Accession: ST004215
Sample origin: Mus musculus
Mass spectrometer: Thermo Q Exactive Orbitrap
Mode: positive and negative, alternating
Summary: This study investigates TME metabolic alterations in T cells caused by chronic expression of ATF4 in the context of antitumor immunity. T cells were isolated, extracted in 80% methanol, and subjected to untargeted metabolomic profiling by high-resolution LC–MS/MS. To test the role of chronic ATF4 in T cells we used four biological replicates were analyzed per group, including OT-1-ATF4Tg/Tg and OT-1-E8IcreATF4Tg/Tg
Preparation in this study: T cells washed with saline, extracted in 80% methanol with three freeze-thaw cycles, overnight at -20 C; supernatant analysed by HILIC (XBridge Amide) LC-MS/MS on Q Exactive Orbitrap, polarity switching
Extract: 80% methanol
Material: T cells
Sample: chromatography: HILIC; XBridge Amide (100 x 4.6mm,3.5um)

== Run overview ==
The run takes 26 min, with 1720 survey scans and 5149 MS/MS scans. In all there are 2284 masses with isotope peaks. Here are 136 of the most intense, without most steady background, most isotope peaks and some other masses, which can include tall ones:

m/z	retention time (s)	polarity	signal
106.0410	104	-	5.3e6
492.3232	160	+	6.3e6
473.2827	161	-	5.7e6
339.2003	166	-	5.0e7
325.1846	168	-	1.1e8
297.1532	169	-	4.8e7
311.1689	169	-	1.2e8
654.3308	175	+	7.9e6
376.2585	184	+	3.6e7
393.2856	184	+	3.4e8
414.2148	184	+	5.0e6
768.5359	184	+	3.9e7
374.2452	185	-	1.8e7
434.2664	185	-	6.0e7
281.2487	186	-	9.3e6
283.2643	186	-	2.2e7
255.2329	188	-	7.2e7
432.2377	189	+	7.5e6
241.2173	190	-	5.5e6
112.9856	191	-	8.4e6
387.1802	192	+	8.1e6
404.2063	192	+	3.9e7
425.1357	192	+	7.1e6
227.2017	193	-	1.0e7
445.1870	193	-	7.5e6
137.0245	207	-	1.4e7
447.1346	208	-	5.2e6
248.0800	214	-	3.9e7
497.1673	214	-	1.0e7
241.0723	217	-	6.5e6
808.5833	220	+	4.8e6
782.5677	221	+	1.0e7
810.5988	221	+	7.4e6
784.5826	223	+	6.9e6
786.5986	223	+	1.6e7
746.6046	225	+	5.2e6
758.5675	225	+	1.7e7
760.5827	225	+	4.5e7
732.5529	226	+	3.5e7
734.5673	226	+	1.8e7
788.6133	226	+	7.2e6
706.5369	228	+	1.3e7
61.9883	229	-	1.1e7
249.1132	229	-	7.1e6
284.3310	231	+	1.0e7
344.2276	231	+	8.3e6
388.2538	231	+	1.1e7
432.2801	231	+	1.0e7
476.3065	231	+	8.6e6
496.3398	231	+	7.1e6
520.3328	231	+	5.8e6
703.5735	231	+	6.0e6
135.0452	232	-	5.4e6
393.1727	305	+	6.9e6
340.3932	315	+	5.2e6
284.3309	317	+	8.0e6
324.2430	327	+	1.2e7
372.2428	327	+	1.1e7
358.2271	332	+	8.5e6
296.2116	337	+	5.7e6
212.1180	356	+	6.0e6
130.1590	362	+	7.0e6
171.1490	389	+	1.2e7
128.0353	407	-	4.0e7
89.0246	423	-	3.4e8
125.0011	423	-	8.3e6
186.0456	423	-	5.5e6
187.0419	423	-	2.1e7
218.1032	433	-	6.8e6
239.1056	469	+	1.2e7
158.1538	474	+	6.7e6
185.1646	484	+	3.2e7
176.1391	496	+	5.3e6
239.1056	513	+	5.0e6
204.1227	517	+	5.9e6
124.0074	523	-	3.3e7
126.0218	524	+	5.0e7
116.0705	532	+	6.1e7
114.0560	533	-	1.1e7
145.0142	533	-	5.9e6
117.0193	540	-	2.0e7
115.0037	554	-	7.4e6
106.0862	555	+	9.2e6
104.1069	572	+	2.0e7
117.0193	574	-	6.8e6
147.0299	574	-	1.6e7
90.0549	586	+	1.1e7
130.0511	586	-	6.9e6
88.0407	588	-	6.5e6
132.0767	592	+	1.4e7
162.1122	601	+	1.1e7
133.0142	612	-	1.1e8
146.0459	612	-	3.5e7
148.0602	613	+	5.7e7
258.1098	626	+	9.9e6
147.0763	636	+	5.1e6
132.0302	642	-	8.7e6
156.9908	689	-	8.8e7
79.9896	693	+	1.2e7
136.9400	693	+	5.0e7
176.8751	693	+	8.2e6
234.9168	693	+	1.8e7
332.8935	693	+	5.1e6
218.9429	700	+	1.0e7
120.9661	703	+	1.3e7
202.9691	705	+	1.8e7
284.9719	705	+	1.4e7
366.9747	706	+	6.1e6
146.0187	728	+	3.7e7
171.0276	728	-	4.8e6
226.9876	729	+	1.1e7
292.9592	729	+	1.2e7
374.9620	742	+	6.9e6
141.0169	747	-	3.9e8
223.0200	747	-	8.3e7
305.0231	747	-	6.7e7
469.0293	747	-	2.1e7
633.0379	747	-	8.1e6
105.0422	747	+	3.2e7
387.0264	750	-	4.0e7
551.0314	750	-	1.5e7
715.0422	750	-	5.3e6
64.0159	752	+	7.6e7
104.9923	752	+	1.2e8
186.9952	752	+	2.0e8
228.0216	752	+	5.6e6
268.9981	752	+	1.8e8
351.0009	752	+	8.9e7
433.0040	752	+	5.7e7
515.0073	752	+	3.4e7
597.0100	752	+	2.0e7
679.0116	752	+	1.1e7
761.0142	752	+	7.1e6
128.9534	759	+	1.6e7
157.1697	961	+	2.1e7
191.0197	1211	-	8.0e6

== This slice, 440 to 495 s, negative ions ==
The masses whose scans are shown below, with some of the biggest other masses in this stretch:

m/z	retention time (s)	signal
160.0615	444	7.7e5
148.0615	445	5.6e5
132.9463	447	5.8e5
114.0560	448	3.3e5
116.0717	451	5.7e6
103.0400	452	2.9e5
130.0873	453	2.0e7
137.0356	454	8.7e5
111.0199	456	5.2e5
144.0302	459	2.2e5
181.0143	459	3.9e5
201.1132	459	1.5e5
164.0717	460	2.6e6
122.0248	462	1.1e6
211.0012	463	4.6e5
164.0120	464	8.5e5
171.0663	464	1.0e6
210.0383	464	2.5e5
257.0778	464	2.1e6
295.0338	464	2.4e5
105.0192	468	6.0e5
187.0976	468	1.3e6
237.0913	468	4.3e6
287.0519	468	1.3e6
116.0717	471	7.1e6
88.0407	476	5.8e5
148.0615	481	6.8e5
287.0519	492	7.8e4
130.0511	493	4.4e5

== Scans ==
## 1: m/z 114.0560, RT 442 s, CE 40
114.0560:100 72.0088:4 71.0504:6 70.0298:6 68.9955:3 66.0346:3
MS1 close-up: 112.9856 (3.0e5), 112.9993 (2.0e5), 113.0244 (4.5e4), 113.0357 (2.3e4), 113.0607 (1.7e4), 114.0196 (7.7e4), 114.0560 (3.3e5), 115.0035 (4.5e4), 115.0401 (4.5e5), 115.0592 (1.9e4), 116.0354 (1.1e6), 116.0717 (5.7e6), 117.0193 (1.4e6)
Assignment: Ion formula C5H8NO2-; adduct and structure open.
Candidates for C5H9NO2 [M-H]-, with the chance of each:
2,3-dimethyloxirane-2-carboxamide, CC1OC1(C)C(N)=O, p=11%
Pleurocybellaziridin, CC1(C)NC1C(=O)O, p=4%
none of these, p=85%
Peak formulas, by exact mass:
114.0560 C5H8NO2- precursor
72.0088 C2H2NO2-
71.0504 C4H7O-
70.0298 C3H4NO-
66.0346 C4H4N-

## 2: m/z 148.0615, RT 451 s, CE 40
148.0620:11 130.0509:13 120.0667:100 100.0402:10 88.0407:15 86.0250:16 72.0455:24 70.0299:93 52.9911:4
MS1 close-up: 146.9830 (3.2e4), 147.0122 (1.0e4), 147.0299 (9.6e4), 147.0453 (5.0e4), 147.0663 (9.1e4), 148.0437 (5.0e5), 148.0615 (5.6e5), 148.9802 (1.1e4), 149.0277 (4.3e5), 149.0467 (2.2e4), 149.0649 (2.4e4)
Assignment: Ion formula C5H10NO4-; adduct and structure open.
Peak formulas, by exact mass:
148.0620 C5H10NO4- precursor
130.0509 C5H8NO3-
120.0667 C4H10NO3-
100.0402 C4H6NO2-
88.0407 C3H6NO2-
86.0250 C3H4NO2-
72.0455 C3H6NO-
70.0299 C3H4NO-

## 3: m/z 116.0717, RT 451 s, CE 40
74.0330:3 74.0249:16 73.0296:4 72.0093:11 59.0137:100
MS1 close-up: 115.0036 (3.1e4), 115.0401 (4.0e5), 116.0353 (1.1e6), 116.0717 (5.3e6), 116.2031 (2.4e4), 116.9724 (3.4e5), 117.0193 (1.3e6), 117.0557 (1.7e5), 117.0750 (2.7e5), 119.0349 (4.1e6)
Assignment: Ion formula C5H10NO2-; adduct and structure open. Class: Carboxylic acids and derivatives.
Peak formulas, by exact mass:
74.0249 C2H4NO2-
72.0093 C2H2NO2-
59.0137 C2H3O2-

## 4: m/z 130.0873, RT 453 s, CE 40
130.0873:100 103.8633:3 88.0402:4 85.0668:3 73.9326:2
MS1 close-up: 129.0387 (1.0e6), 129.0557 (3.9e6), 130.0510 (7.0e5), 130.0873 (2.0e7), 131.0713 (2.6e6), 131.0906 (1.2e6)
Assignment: Ion formula C6H12NO2-; adduct and structure open.
Peak formulas, by exact mass:
130.0873 C6H12NO2- precursor
88.0402 C3H6NO2-
85.0668 C5H9O-

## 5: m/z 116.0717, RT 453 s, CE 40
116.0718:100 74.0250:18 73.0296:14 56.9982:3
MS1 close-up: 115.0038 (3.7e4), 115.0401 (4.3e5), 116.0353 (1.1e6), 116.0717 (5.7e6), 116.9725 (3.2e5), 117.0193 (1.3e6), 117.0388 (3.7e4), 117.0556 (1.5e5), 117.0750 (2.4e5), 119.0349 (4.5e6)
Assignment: Ion formula C5H10NO2-; adduct and structure open.
Peak formulas, by exact mass:
116.0718 C5H10NO2- precursor
74.0250 C2H4NO2-
73.0296 C3H5O2-
56.9982 C2HO2-

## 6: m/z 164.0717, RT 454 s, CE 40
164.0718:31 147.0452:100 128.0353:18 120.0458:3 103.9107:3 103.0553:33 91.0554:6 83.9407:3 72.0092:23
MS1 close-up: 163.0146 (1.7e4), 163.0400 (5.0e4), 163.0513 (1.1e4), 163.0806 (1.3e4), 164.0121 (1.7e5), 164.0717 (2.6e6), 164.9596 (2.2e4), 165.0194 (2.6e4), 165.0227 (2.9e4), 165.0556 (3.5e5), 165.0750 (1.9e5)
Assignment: Best structure, with high confidence: Phenylalanine, NC(Cc1ccccc1)C(=O)O (C9H11NO2, [M-H]-). Class: Carboxylic acids and derivatives.
Candidates for C9H11NO2 [M-H]-, with the chance of each:
Phenylalanine, NC(Cc1ccccc1)C(=O)O, p=95%
none of these, p=5%
Peak formulas, by exact mass:
164.0718 C9H10NO2- precursor
147.0452 C9H7O2-
103.0553 C8H7-
91.0554 C7H7- (piece *Cc1ccccc1)
72.0092 C2H2NO2-

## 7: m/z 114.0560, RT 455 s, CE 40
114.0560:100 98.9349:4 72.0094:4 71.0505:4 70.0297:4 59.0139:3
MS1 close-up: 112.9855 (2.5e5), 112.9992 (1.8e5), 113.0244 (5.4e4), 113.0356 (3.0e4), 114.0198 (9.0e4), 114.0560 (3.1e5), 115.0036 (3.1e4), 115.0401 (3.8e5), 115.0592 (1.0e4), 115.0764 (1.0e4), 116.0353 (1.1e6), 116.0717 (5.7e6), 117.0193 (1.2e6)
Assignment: Ion formula C5H8NO2-; adduct and structure open.
Peak formulas, by exact mass:
114.0560 C5H8NO2- precursor
72.0094 C2H2NO2-
71.0505 C4H7O-
70.0297 C3H4NO-
59.0139 C2H3O2-

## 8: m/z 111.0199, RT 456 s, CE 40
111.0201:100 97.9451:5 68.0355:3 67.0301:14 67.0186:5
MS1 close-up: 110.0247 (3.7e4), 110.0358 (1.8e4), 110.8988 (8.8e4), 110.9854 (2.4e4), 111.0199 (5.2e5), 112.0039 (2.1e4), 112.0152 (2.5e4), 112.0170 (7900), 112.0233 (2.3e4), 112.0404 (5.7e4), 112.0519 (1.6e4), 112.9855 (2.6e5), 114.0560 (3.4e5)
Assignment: Ion formula C4H3N2O2-; adduct and structure open.
Peak formulas, by exact mass:
111.0201 C4H3N2O2- precursor
67.0301 C3H3N2-

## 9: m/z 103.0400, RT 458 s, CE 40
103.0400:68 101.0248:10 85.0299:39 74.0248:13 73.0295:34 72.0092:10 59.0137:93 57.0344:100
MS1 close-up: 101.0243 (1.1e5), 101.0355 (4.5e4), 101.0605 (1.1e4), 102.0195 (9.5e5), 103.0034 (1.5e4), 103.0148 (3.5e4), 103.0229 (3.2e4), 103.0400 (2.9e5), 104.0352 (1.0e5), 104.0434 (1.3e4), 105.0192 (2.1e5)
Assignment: Ion formula C4H7O3-; adduct and structure open.
Peak formulas, by exact mass:
103.0400 C4H7O3- precursor
85.0299 C4H5O2-
73.0295 C3H5O2-
59.0137 C2H3O2-
57.0344 C3H5O-

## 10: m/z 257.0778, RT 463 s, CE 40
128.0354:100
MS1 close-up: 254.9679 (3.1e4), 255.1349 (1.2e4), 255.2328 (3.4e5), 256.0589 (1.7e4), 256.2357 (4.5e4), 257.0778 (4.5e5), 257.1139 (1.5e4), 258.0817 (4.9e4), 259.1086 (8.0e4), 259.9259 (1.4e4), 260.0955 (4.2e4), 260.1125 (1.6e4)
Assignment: Ion formula C10H13N2O6-; adduct and structure open. Class: Carboxylic acids and derivatives.
Peak formulas, by exact mass:
128.0354 C5H6NO3-

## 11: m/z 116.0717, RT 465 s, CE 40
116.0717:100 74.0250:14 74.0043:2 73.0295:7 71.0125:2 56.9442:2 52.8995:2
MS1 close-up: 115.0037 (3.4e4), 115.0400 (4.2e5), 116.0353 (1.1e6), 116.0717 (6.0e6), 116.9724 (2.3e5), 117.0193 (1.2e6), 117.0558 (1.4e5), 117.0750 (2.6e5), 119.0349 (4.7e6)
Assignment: Ion formula C5H10NO2-; adduct and structure open.
Peak formulas, by exact mass:
116.0717 C5H10NO2- precursor
74.0250 C2H4NO2-
73.0295 C3H5O2-

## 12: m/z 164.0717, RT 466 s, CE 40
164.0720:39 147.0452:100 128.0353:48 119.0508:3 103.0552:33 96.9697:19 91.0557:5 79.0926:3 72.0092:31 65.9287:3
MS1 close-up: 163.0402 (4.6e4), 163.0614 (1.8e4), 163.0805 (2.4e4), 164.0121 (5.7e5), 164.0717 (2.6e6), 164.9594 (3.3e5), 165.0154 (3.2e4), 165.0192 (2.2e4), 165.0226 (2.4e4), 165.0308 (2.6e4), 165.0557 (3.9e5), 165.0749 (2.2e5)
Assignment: Best structure, with high confidence: Phenylalanine, NC(Cc1ccccc1)C(=O)O (C9H11NO2, [M-H]-).
Candidates for C9H11NO2 [M-H]-, with the chance of each:
Phenylalanine, NC(Cc1ccccc1)C(=O)O, p=94%
none of these, p=6%
Peak formulas, by exact mass:
164.0720 C9H10NO2- precursor
147.0452 C9H7O2-
103.0552 C8H7-
91.0557 C7H7- (piece *Cc1ccccc1)
72.0092 C2H2NO2-

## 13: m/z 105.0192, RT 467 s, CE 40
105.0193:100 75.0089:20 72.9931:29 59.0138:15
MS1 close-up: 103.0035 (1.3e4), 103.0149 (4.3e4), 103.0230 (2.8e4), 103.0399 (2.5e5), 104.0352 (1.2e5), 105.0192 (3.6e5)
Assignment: Ion formula C3H5O4-; adduct and structure open.
Peak formulas, by exact mass:
105.0193 C3H5O4- precursor
75.0089 C2H3O3-
72.9931 C2HO3-
59.0138 C2H3O2-

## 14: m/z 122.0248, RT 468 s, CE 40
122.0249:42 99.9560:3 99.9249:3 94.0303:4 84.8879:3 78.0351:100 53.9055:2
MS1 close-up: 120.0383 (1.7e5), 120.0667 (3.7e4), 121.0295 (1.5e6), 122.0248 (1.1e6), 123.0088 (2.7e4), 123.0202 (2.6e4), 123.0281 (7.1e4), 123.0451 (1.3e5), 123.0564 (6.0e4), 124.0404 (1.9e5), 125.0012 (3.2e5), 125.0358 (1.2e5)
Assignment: Ion C6H4NO2-, likely [M-H]- of C6H5NO2; structure open. Class: Pyridines and derivatives.
Candidates for C6H5NO2 [M-H]-, with the chance of each:
nicotinic acid, O=C(O)c1cccnc1, p=18%
Isonicotinic acid, O=C(O)c1ccncc1, p=10%
none of these, p=72%
Peak formulas, by exact mass:
122.0249 C6H4NO2- precursor
78.0351 C5H4N-

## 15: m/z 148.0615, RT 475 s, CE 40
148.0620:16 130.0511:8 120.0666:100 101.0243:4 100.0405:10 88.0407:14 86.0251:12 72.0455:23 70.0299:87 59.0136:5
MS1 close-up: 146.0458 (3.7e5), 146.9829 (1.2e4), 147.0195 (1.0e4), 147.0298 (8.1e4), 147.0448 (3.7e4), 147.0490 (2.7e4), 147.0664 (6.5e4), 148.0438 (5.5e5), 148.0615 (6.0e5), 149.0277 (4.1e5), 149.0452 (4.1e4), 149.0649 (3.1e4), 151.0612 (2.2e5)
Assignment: Ion formula C5H10NO4-; adduct and structure open.
Peak formulas, by exact mass:
148.0620 C5H10NO4- precursor
130.0511 C5H8NO3-
120.0666 C4H10NO3-
101.0243 C4H5O3-
100.0405 C4H6NO2-
88.0407 C3H6NO2-
86.0251 C3H4NO2-
72.0455 C3H6NO-
70.0299 C3H4NO-
59.0136 C2H3O2-

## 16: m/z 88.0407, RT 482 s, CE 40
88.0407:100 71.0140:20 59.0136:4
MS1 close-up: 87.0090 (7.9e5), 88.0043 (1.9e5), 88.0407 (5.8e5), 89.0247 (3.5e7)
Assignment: Tentatively Alanine, CC(N)C(=O)O or a related isomer (C3H7NO2, [M-H]-). Class: Carboxylic acids and derivatives.
Candidates for C3H7NO2 [M-H]-, with the chance of each:
Alanine, CC(N)C(=O)O, p=41%
beta-Alanine, NCCC(=O)O, p=6%
none of these, p=53%
Peak formulas, by exact mass:
88.0407 C3H6NO2- precursor
71.0140 C3H3O2-
59.0136 C2H3O2-

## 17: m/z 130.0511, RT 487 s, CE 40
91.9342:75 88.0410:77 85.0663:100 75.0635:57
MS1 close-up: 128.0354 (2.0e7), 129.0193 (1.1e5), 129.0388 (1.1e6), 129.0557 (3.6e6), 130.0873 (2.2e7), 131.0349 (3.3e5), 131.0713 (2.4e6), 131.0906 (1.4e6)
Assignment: Best ion formula, uncertain: C5H8NO3-. The spectrum may be mixed.

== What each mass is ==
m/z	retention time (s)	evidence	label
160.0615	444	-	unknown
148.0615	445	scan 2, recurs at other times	C5H10NO4- (perhaps background, or a peak's tail)
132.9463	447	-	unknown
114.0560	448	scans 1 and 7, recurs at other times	C5H8NO2- (perhaps background, or a peak's tail)
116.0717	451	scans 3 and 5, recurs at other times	C5H10NO2- (perhaps background, or a peak's tail)
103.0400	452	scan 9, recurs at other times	C4H7O3- (perhaps background, or a peak's tail)
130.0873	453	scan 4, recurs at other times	C6H12NO2- (perhaps background, or a peak's tail)
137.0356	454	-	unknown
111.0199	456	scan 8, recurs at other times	C4H3N2O2- (perhaps background, or a peak's tail)
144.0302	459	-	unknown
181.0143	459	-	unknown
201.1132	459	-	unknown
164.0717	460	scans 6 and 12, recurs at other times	Phenylalanine, C9H11NO2 [M-H]- (perhaps background, or a peak's tail)
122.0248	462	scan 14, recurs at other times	probably C6H5NO2 [M-H]- (perhaps background, or a peak's tail)
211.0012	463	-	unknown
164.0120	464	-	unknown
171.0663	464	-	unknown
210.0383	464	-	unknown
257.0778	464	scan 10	C10H13N2O6-
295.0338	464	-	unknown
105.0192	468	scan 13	C3H5O4-
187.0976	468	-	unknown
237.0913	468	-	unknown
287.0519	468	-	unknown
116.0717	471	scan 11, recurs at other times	C5H10NO2- (perhaps background, or a peak's tail)
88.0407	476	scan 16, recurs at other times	tentatively Alanine or an isomer, C3H7NO2 [M-H]- (perhaps background, or a peak's tail)
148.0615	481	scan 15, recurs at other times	C5H10NO4- (perhaps background, or a peak's tail)
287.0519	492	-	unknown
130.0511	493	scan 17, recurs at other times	tentatively C5H8NO3- (the spectrum may be mixed) (perhaps background, or a peak's tail)